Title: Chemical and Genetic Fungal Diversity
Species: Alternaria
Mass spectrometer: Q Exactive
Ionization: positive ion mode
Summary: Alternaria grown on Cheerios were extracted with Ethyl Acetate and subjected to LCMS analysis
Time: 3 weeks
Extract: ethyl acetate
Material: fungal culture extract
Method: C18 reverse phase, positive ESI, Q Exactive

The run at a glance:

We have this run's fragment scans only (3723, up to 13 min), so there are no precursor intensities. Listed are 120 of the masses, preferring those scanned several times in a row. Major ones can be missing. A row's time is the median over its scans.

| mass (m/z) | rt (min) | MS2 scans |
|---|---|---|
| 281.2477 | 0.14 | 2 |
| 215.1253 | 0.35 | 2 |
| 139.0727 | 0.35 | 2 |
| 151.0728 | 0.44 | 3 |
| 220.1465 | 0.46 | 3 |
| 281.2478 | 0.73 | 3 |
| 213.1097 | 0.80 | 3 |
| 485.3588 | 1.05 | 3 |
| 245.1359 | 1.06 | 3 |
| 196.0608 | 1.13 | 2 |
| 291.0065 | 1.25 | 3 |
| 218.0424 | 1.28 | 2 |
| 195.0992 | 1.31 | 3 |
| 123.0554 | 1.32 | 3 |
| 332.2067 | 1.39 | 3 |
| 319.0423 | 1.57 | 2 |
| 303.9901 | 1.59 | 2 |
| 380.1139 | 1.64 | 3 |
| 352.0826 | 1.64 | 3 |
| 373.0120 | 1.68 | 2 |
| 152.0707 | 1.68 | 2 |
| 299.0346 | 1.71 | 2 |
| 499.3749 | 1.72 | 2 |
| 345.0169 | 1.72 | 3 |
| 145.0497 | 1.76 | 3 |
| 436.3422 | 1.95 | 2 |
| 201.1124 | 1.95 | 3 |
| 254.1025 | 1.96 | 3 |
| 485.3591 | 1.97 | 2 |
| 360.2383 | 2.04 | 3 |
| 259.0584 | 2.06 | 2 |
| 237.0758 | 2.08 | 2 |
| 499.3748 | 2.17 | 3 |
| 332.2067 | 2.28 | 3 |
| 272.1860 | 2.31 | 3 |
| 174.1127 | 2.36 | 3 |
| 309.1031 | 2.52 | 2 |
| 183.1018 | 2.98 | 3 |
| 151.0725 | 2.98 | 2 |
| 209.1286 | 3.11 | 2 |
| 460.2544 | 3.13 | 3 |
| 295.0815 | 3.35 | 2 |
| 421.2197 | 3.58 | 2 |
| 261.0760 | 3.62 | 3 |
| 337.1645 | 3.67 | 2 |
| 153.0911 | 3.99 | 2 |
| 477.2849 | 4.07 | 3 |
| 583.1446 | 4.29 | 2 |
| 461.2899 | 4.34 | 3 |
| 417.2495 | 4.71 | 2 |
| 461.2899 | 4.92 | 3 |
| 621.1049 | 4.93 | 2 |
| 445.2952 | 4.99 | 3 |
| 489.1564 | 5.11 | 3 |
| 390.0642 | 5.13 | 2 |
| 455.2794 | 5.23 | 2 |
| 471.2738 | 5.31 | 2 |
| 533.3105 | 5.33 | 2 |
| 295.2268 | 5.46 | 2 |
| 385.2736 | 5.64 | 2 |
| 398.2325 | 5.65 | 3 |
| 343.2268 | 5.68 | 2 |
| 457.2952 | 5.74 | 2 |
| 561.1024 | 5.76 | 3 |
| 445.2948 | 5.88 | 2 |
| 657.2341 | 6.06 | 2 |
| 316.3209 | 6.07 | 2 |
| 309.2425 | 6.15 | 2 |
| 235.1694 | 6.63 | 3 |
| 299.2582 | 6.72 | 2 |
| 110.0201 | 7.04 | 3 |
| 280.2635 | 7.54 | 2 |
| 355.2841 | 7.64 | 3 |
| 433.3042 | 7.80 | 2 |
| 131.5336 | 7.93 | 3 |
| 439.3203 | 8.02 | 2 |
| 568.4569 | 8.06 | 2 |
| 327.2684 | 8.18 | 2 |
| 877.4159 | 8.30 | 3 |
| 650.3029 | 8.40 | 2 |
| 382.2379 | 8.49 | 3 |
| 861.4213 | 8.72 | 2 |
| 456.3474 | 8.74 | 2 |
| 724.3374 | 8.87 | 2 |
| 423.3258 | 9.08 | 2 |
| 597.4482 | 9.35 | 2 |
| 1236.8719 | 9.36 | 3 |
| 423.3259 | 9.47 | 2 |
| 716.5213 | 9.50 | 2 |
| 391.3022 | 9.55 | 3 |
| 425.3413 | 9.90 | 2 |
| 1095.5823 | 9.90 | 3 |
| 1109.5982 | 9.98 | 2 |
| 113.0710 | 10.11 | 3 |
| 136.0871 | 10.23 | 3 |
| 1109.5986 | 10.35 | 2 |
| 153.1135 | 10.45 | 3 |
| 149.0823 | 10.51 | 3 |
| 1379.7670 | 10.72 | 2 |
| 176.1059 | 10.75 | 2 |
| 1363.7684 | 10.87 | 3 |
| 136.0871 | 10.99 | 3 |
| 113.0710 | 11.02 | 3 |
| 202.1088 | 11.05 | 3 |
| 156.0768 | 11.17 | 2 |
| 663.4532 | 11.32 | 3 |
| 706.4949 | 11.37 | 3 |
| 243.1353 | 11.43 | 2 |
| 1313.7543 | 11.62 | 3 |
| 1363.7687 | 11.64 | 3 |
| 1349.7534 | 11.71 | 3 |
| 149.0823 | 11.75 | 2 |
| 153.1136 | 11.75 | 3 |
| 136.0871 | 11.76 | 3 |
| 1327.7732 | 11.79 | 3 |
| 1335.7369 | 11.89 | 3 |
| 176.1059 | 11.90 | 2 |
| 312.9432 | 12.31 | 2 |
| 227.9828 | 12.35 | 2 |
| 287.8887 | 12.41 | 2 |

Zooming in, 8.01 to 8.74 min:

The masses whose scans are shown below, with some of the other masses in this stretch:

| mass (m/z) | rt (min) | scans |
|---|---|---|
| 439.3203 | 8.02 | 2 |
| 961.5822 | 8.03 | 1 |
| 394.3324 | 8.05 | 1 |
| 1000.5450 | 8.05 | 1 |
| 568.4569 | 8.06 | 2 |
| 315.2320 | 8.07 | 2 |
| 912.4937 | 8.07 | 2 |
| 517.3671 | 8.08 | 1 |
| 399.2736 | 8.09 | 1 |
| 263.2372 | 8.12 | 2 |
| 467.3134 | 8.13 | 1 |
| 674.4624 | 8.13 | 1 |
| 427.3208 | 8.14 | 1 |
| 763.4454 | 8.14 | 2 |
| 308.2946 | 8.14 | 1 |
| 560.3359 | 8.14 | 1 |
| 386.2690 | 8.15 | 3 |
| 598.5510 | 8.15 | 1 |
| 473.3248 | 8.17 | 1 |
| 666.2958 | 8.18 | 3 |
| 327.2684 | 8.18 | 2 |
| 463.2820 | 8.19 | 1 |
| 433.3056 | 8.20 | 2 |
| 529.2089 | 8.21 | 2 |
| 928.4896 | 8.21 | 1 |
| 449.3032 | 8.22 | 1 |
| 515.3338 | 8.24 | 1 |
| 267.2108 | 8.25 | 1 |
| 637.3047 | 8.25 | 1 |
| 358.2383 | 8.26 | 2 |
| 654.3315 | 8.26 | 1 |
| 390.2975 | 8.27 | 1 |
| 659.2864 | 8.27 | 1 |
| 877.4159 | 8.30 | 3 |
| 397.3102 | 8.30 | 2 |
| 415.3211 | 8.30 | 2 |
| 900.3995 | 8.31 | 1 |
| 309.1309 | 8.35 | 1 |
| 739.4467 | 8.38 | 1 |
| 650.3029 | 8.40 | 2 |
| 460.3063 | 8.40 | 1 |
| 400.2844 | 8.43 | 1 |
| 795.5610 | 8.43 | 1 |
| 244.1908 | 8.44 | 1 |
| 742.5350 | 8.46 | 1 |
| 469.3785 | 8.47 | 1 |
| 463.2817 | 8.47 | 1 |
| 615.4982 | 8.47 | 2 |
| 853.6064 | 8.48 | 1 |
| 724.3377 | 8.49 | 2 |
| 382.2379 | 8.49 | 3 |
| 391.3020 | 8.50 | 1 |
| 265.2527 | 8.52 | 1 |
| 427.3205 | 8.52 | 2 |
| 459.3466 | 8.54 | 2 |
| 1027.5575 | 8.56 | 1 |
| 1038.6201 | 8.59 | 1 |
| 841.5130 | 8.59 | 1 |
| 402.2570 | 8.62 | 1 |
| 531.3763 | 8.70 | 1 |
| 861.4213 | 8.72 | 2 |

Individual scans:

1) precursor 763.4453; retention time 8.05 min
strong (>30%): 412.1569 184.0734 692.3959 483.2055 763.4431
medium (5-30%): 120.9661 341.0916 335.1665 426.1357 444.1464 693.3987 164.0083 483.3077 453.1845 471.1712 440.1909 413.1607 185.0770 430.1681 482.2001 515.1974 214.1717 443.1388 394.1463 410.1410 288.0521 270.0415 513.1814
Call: No formula scored well. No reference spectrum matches.

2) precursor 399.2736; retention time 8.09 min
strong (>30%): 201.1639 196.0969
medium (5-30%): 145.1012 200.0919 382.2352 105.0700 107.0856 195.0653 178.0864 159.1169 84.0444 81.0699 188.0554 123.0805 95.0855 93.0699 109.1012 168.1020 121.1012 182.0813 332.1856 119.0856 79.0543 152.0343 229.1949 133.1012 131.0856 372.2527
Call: By mass alone: 159.1169 C12H15+, 145.1012 C11H13+, 133.1012 C10H13+, 131.0856 C10H11+, 123.0805 C8H11O+, 121.1012 C9H13+, 119.0856 C9H11+, 109.1012 C8H13+, 107.0856 C8H11+, 105.0700 C8H9+, 95.0855 C7H11+, 93.0699 C7H9+, 84.0444 C4H6NO+, 81.0699 C6H9+, 79.0543 C6H7+. No formula scored well. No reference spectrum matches.

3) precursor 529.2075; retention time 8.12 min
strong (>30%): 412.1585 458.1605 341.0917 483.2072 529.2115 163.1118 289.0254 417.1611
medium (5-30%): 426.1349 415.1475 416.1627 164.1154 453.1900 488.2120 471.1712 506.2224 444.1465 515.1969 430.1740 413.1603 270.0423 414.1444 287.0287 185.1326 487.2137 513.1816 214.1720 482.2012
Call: By mass alone: 163.1118 C11H15O+. No formula scored well. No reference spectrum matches.

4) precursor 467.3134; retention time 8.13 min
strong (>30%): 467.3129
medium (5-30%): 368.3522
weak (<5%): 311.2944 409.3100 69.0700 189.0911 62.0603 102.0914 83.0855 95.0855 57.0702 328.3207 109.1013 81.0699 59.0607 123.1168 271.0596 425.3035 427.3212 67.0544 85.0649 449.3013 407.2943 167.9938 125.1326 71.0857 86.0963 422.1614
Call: Ion C28H44NaO4+, likely [M+Na]+ of C28H44O4; structure open. This ion alone may not settle the call.
Fragment ions: 467.3129 precursor; 449.3013 C28H42NaO3+ loss of H2O; 427.3212 C28H43O3+ loss of HNaO; 425.3035 C26H42NaO3+ loss of C2H2O; 409.3100 C28H41O2+; 407.2943 C28H39O2+; 311.2944 C20H39O2+; 189.0911 C12H13O2+; 125.1326 C9H17+; 123.1168 C9H15+; 109.1013 C8H13+; 95.0855 C7H11+; 85.0649 C5H9O+; 83.0855 C6H11+; 81.0699 C6H9+; 71.0857 C5H11+; 69.0700 C5H9+; 67.0544 C5H7+; 57.0702 C4H9+

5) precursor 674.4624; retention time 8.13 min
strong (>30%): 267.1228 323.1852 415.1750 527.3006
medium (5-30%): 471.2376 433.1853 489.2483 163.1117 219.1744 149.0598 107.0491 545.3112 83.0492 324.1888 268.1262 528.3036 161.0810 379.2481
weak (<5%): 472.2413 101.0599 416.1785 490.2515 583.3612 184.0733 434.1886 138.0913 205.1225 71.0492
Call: Likely CC(C)(C)c1cc(CCC(=O)OCC(CO)(CO)COC(=O)CCc2cc(C(C)(C)C)c(O)c(C(C)(C)C)c2)cc(C(C)(C)C)c1O (C39H60O8, [M+NH4]+).
Fragment ions: 545.3112 C31H45O8+; 489.2483 C27H37O8+; 433.1853 C23H29O8+; 379.2481 C22H35O5+; 323.1852 C18H27O5+; 267.1228 C14H19O5+; 219.1744 C15H23O+ (piece *Cc1cc(C(C)(C)C)c(O)c(C(C)(C)C)c1); 163.1117 C11H15O+; 161.0810 C7H13O4+; 149.0598 C9H9O2+; 107.0491 C7H7O+ hydroxybenzyl; 101.0599 C5H9O2+; 83.0492 C5H7O+
Structure candidates for C39H60O8 [M+NH4]+, most likely first: CC(C)(C)c1cc(CCC(=O)OCC(CO)(CO)COC(=O)CCc2cc(C(C)(C)C)c(O)c(C(C)(C)C)c2)cc(C(C)(C)C)c1O, p=76%; not listed, p=24%

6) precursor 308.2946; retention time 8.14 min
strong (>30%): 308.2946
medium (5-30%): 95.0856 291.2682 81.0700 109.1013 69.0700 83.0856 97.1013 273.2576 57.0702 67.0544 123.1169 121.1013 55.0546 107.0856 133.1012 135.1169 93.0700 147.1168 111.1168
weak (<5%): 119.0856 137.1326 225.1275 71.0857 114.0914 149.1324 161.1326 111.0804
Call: A weak lead: FA 20:2 amide, C20H37NO, [M+H]+.
Fragment ions: 308.2946 precursor; 291.2682 C20H35O+ loss of NH3; 273.2576 C20H33+ loss of H2O + NH3; 161.1326 C12H17+; 149.1324 C11H17+; 147.1168 C11H15+; 137.1326 C10H17+; 135.1169 C10H15+; 133.1012 C10H13+; 123.1169 C9H15+; 121.1013 C9H13+; 119.0856 C9H11+; 114.0914 C6H12NO+; 111.1168 C8H15+; 111.0804 C7H11O+; 109.1013 C8H13+; 107.0856 C8H11+; 97.1013 C7H13+; 95.0856 C7H11+; 93.0700 C7H9+; 83.0856 C6H11+; 81.0700 C6H9+; 71.0857 C5H11+; 69.0700 C5H9+; 67.0544 C5H7+; 57.0702 C4H9+; 55.0546 C4H7+

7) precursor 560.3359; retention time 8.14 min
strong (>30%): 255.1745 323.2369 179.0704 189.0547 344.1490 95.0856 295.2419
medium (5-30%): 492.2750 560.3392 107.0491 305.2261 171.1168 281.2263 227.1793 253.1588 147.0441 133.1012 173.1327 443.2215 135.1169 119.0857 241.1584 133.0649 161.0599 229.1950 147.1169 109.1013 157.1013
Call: Ion formula probably C35H46NO5+. This scan alone may not settle the call.
Fragment ions: 560.3392 precursor; 492.2750 C30H38NO5+ loss of C5H8; 443.2215 C29H31O4+; 344.1490 C19H22NO5+; 323.2369 C23H31O+; 305.2261 C23H29+; 295.2419 C22H31+; 281.2263 C21H29+; 255.1745 C18H23O+; 253.1588 C18H21O+; 241.1584 C17H21O+; 229.1950 C17H25+; 227.1793 C17H23+; 189.0547 C11H9O3+; 179.0704 C10H11O3+; 173.1327 C13H17+; 171.1168 C13H15+; 161.0599 C10H9O2+; 157.1013 C12H13+; 147.1169 C11H15+; 147.0441 C9H7O2+; 135.1169 C10H15+; 133.1012 C10H13+; 133.0649 C9H9O+; 119.0857 C9H11+; 109.1013 C8H13+; 107.0491 C7H7O+; 95.0856 C7H11+

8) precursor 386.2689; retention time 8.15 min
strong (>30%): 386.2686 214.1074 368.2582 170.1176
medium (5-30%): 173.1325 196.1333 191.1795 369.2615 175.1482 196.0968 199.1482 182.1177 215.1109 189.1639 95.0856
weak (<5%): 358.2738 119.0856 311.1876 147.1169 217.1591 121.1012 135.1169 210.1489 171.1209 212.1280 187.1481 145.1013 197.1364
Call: Ion C24H36NO3+, likely [M+H]+ of C24H35NO3; structure open.
Fragment ions: 386.2686 precursor; 368.2582 C24H34NO2+ loss of H2O; 358.2738 C23H36NO2+ loss of CO; 217.1591 C15H21O+; 199.1482 C15H19+; 196.1333 C11H18NO2+; 196.0968 C10H14NO3+; 191.1795 C14H23+; 189.1639 C14H21+; 182.1177 C10H16NO2+; 175.1482 C13H19+; 173.1325 C13H17+; 170.1176 C9H16NO2+; 147.1169 C11H15+; 119.0856 C9H11+; 95.0856 C7H11+

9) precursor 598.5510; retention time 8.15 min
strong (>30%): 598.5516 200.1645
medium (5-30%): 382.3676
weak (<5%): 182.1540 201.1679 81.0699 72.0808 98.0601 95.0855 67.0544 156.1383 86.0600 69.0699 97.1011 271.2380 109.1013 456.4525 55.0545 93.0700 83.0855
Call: Ion formula probably C35H72N3O4+.
Fragment ions: 598.5516 precursor; 382.3676 C24H48NO2+; 200.1645 C11H22NO2+; 182.1540 C11H20NO+

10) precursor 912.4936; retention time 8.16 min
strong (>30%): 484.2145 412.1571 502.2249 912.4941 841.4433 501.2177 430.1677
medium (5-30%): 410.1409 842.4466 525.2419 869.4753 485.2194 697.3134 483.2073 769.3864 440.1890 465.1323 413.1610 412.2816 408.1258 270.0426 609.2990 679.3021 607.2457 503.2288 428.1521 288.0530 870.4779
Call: No formula scored well. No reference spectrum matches.

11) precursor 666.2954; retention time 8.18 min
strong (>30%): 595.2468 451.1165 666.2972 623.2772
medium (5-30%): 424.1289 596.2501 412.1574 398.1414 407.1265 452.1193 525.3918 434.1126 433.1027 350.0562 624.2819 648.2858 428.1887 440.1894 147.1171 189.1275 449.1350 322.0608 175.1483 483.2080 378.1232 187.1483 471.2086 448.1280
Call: By mass alone: 147.1171 C11H15+. No formula scored well. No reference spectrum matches.

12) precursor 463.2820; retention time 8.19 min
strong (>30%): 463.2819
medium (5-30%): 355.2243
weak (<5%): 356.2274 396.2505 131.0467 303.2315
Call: Ion C28H40NaO4+, likely [M+Na]+ of C28H40O4; structure open.
Fragment ions: 463.2819 precursor; 355.2243 C21H32NaO3+
Structure candidates for C28H40O4 [M+Na]+, most likely first: Jiangxienone, CC(C)C(C)C=CC(C)C1CCC2C(=CC(=O)OC3(C)CCC=CC3=O)C(=O)CCC21C, p=48%; not listed, p=52%

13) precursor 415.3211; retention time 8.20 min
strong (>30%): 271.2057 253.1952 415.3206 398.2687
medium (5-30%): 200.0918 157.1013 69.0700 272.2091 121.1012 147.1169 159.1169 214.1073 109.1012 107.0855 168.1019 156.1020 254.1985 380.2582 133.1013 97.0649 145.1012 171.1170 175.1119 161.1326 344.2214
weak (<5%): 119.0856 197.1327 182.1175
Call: [M+H]+ of C27H42O3; best candidate, uncertain: diosgenin, CC1CCC2(OC1)OC1CC3C4CC=C5CC(O)CCC5(C)C4CCC3(C)C1C2C.
Fragment ions: 415.3206 precursor; 271.2057 C19H27O+; 253.1952 C19H25+; 197.1327 C15H17+; 175.1119 C12H15O+; 171.1170 C13H15+; 161.1326 C12H17+; 159.1169 C12H15+; 157.1013 C12H13+; 147.1169 C11H15+; 145.1012 C11H13+; 133.1013 C10H13+; 121.1012 C9H13+; 119.0856 C9H11+; 109.1012 C8H13+; 107.0855 C8H11+; 97.0649 C6H9O+; 69.0700 C5H9+
Structure candidates for C27H42O3 [M+H]+, most likely first: diosgenin, CC1CCC2(OC1)OC1CC3C4CC=C5CC(O)CCC5(C)C4CCC3(C)C1C2C, p=53%; CC1CCC2(OC1)OC1CC3C4CC(O)C5CC=CCC5(C)C4CCC3(C)C1C2C, p=5%; Pseudodiosgenin, CC1=C(CCC(C)CO)OC2CC3C4CC=C5CC(O)CCC5(C)C4CCC3(C)C12, p=4%; not listed, p=38%

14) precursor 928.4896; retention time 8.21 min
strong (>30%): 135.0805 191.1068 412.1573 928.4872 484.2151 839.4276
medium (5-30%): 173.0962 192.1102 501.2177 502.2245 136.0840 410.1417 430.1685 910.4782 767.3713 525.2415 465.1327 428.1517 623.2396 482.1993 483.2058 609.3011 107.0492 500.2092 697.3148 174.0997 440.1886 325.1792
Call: Ion formula probably C57H68NO10+. The selected precursor is its M+2 isotope peak.

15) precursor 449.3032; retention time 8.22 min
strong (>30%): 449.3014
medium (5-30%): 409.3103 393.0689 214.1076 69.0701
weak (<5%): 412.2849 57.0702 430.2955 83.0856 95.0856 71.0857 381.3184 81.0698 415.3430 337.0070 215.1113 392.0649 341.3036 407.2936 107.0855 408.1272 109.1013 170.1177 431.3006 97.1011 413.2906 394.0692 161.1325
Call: Ion formula probably C28H42NaO3+.
Fragment ions: 449.3014 precursor; 409.3103 C28H41O2+ loss of HNaO; 161.1325 C12H17+; 109.1013 C8H13+; 107.0855 C8H11+; 97.1011 C7H13+; 95.0856 C7H11+; 83.0856 C6H11+; 81.0698 C6H9+; 71.0857 C5H11+; 69.0701 C5H9+; 57.0702 C4H9+

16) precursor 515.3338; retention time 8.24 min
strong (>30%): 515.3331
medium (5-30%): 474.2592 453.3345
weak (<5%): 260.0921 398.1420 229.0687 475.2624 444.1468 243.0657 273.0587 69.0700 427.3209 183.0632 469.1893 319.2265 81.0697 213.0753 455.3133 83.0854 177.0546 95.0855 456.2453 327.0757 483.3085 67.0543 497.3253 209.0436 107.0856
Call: By mass alone: 95.0855 C7H11+, 83.0854 C6H11+, 81.0697 C6H9+, 69.0700 C5H9+. No formula scored well. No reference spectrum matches.

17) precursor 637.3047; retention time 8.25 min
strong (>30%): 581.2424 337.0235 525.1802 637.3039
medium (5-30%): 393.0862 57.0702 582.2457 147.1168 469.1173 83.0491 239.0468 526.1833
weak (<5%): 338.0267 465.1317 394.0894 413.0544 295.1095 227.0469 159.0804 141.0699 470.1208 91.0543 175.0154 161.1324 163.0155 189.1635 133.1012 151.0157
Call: Ion formula probably C33H51O8P2+.
Fragment ions: 637.3039 precursor; 581.2424 C29H43O8P2+ loss of C4H8; 525.1802 C25H35O8P2+; 469.1173 C21H27O8P2+; 393.0862 C15H23O8P2+; 337.0235 C11H15O8P2+; 239.0468 C11H12O4P+; 147.1168 C11H15+; 83.0491 C5H7O+; 57.0702 C4H9+
Structure candidates for C33H50O8P2 [M+H]+, most likely first: CC(C)(C)c1ccc(OP2(=O)OCC3(CO2)COP(=O)(Oc2ccc(C(C)(C)C)cc2C(C)(C)C)OC3)c(C(C)(C)C)c1, p=47%; not listed, p=53%

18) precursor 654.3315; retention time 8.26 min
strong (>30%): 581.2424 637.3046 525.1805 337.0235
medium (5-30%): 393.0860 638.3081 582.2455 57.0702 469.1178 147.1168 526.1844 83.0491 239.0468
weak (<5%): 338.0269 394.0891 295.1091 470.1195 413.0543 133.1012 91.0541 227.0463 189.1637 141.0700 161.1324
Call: [M+NH4]+ of C33H50O8P2; best candidate, uncertain: CC(C)(C)c1ccc(OP2(=O)OCC3(CO2)COP(=O)(Oc2ccc(C(C)(C)C)cc2C(C)(C)C)OC3)c(C(C)(C)C)c1. Class: Organic phosphoric acids and derivatives.
Fragment ions: 637.3046 C33H51O8P2+ loss of NH3; 581.2424 C29H43O8P2+ loss of C4H11N; 525.1805 C25H35O8P2+; 469.1178 C21H27O8P2+; 393.0860 C15H23O8P2+; 337.0235 C11H15O8P2+; 239.0468 C11H12O4P+; 147.1168 C11H15+; 83.0491 C5H7O+; 57.0702 C4H9+
Structure candidates for C33H50O8P2 [M+NH4]+, most likely first: CC(C)(C)c1ccc(OP2(=O)OCC3(CO2)COP(=O)(Oc2ccc(C(C)(C)C)cc2C(C)(C)C)OC3)c(C(C)(C)C)c1, p=65%; not listed, p=35%

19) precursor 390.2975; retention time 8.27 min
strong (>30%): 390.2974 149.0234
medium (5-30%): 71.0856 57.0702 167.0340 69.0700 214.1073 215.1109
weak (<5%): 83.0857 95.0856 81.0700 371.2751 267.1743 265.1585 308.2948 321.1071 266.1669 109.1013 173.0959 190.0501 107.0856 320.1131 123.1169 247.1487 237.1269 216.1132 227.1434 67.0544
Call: By mass alone: 71.0856 C5H11+, 69.0700 C5H9+, 57.0702 C4H9+. No formula scored well. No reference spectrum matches.

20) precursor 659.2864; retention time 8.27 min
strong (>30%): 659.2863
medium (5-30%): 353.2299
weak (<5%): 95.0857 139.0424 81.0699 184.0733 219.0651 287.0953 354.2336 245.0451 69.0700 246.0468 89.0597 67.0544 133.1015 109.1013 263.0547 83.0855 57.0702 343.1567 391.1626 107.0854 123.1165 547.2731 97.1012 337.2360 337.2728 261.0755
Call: Appears at about the same time as scan 18, and the two masses fit one molecule, C33H50O8P2, as [M+NH4]+ there and [M+Na]+ here. [M+Na]+ of C33H50O8P2; best candidate, uncertain: CC(C)(C)c1ccc(OP2(=O)OCC3(CO2)COP(=O)(Oc2ccc(C(C)(C)C)cc2C(C)(C)C)OC3)c(C(C)(C)C)c1. This ion alone may not settle the call.
Fragment ions: 659.2863 precursor; 353.2299 C18H34NaO5+; 343.1567 C15H30NaO3P2+; 337.2728 C21H37O3+; 337.2360 C18H34NaO4+; 261.0755 C14H13O5+; 245.0451 C13H9O5+; 219.0651 C12H11O4+; 133.1015 C10H13+; 123.1165 C9H15+; 109.1013 C8H13+; 107.0854 C8H11+; 97.1012 C7H13+; 95.0857 C7H11+; 83.0855 C6H11+; 81.0699 C6H9+; 69.0700 C5H9+; 67.0544 C5H7+; 57.0702 C4H9+

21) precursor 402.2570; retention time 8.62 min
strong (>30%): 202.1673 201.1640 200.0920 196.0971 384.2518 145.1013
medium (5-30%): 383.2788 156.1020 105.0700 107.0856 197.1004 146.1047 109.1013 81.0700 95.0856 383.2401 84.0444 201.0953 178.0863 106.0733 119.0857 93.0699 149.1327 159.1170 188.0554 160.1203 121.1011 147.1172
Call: By mass alone: 159.1170 C12H15+, 156.1020 C8H14NO2+, 149.1327 C11H17+, 147.1172 C11H15+, 145.1013 C11H13+, 121.1011 C9H13+, 119.0857 C9H11+, 109.1013 C8H13+, 107.0856 C8H11+, 105.0700 C8H9+, 95.0856 C7H11+, 93.0699 C7H9+, 84.0444 C4H6NO+, 81.0700 C6H9+. Possible markers: 84.0444 (glutamate or glutamine fragment). No formula scored well. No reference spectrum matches.

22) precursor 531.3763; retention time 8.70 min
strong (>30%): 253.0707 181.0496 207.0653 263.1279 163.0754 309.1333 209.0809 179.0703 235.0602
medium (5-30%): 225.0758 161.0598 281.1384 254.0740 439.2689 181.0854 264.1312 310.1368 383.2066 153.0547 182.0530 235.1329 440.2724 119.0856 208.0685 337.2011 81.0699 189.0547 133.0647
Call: By mass alone: 153.0547 C8H9O3+, 119.0856 C9H11+, 81.0699 C6H9+. No formula scored well. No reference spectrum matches.

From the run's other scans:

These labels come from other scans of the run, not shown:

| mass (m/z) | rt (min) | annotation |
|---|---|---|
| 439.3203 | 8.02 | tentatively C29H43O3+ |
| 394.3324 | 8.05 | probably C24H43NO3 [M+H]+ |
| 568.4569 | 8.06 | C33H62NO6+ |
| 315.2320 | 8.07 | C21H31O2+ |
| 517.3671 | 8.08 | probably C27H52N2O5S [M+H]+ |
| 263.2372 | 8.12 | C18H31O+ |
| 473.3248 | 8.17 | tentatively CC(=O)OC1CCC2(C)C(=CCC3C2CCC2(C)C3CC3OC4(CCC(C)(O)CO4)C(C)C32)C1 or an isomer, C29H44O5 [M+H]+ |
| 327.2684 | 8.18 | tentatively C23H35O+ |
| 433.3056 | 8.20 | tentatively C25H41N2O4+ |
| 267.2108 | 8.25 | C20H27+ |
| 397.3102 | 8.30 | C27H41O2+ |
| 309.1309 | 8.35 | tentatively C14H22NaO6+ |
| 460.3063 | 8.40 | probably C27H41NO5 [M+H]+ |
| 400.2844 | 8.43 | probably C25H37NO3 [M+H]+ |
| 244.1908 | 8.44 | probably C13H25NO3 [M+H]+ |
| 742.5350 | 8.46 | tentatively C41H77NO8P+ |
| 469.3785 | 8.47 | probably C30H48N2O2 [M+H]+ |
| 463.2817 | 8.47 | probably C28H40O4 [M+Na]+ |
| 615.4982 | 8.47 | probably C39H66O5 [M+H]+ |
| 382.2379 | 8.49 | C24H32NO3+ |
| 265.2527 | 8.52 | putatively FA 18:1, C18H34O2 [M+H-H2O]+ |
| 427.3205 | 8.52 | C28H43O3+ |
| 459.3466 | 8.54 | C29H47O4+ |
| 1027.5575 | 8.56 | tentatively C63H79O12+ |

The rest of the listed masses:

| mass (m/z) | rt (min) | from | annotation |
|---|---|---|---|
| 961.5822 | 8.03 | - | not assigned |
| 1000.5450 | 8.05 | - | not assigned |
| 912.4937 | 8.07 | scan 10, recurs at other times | not assigned (perhaps background, or a peak's tail) |
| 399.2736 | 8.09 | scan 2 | not assigned |
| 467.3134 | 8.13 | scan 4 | probably C28H44O4 [M+Na]+ |
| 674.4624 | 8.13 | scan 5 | likely CC(C)(C)c1cc(CCC(=O)OCC(CO)(CO)COC(=O)CCc2cc(C(C)(C)C)c(O)c(C(C)(C)C)c2)cc(C(C)(C)C)c1O, C39H60O8 [M+NH4]+, usually a lab contaminant |
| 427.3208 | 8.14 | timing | probably [M+H-H2O]+ of the molecule that gives 467.3134 (C28H44O4) |
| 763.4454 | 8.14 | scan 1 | not assigned |
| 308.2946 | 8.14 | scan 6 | tentatively FA 20:2 amide, C20H37NO [M+H]+ |
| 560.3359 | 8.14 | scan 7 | tentatively C35H46NO5+ |
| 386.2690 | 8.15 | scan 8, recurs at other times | probably C24H35NO3 [M+H]+ (perhaps background, or a peak's tail) |
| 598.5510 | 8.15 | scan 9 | tentatively C35H72N3O4+ |
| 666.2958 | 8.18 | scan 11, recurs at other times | not assigned (perhaps background, or a peak's tail) |
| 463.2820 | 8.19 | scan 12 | probably C28H40O4 [M+Na]+ |
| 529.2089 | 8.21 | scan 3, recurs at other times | not assigned (perhaps background, or a peak's tail) |
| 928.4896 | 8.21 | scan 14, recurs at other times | perhaps an isotope peak of C57H68NO10+ (perhaps background, or a peak's tail) |
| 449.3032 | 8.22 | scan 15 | tentatively C28H42NaO3+ |
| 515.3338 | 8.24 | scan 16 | not assigned |
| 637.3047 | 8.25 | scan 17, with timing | probably [M+H]+ of the molecule that gives 654.3315 (C33H50O8P2), usually a lab contaminant |
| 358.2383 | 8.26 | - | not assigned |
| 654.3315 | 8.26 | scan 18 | tentatively CC(C)(C)c1ccc(OP2(=O)OCC3(CO2)COP(=O)(Oc2ccc(C(C)(C)C)cc2C(C)(C)C)OC3)c(C(C)(C)C)c1, C33H50O8P2 [M+NH4]+, usually a lab contaminant |
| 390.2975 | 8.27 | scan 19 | not assigned |
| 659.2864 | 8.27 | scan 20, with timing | probably [M+Na]+ of the molecule that gives 654.3315 (C33H50O8P2), usually a lab contaminant |
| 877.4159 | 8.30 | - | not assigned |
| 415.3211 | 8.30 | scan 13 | tentatively diosgenin, C27H42O3 [M+H]+ |
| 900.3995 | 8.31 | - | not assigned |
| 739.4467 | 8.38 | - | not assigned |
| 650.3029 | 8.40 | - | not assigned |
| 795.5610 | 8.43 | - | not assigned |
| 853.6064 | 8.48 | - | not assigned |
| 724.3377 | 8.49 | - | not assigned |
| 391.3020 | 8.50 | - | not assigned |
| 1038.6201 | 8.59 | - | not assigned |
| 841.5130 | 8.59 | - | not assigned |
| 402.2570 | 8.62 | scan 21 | not assigned |
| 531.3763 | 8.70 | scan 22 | not assigned |
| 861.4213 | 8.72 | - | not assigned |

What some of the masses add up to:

- At 8.13 min, 2 masses probably come from one molecule, C28H44O4: 467.3134 [M+Na]+ and 427.3208 [M+H-H2O]+.
- At 8.26 min, 3 masses probably come from one molecule, tentatively CC(C)(C)c1ccc(OP2(=O)OCC3(CO2)COP(=O)(Oc2ccc(C(C)(C)C)cc2C(C)(C)C)OC3)c(C(C)(C)C)c1 (C33H50O8P2), usually a lab contaminant: 654.3315 [M+NH4]+, 637.3047 [M+H]+ and 659.2864 [M+Na]+.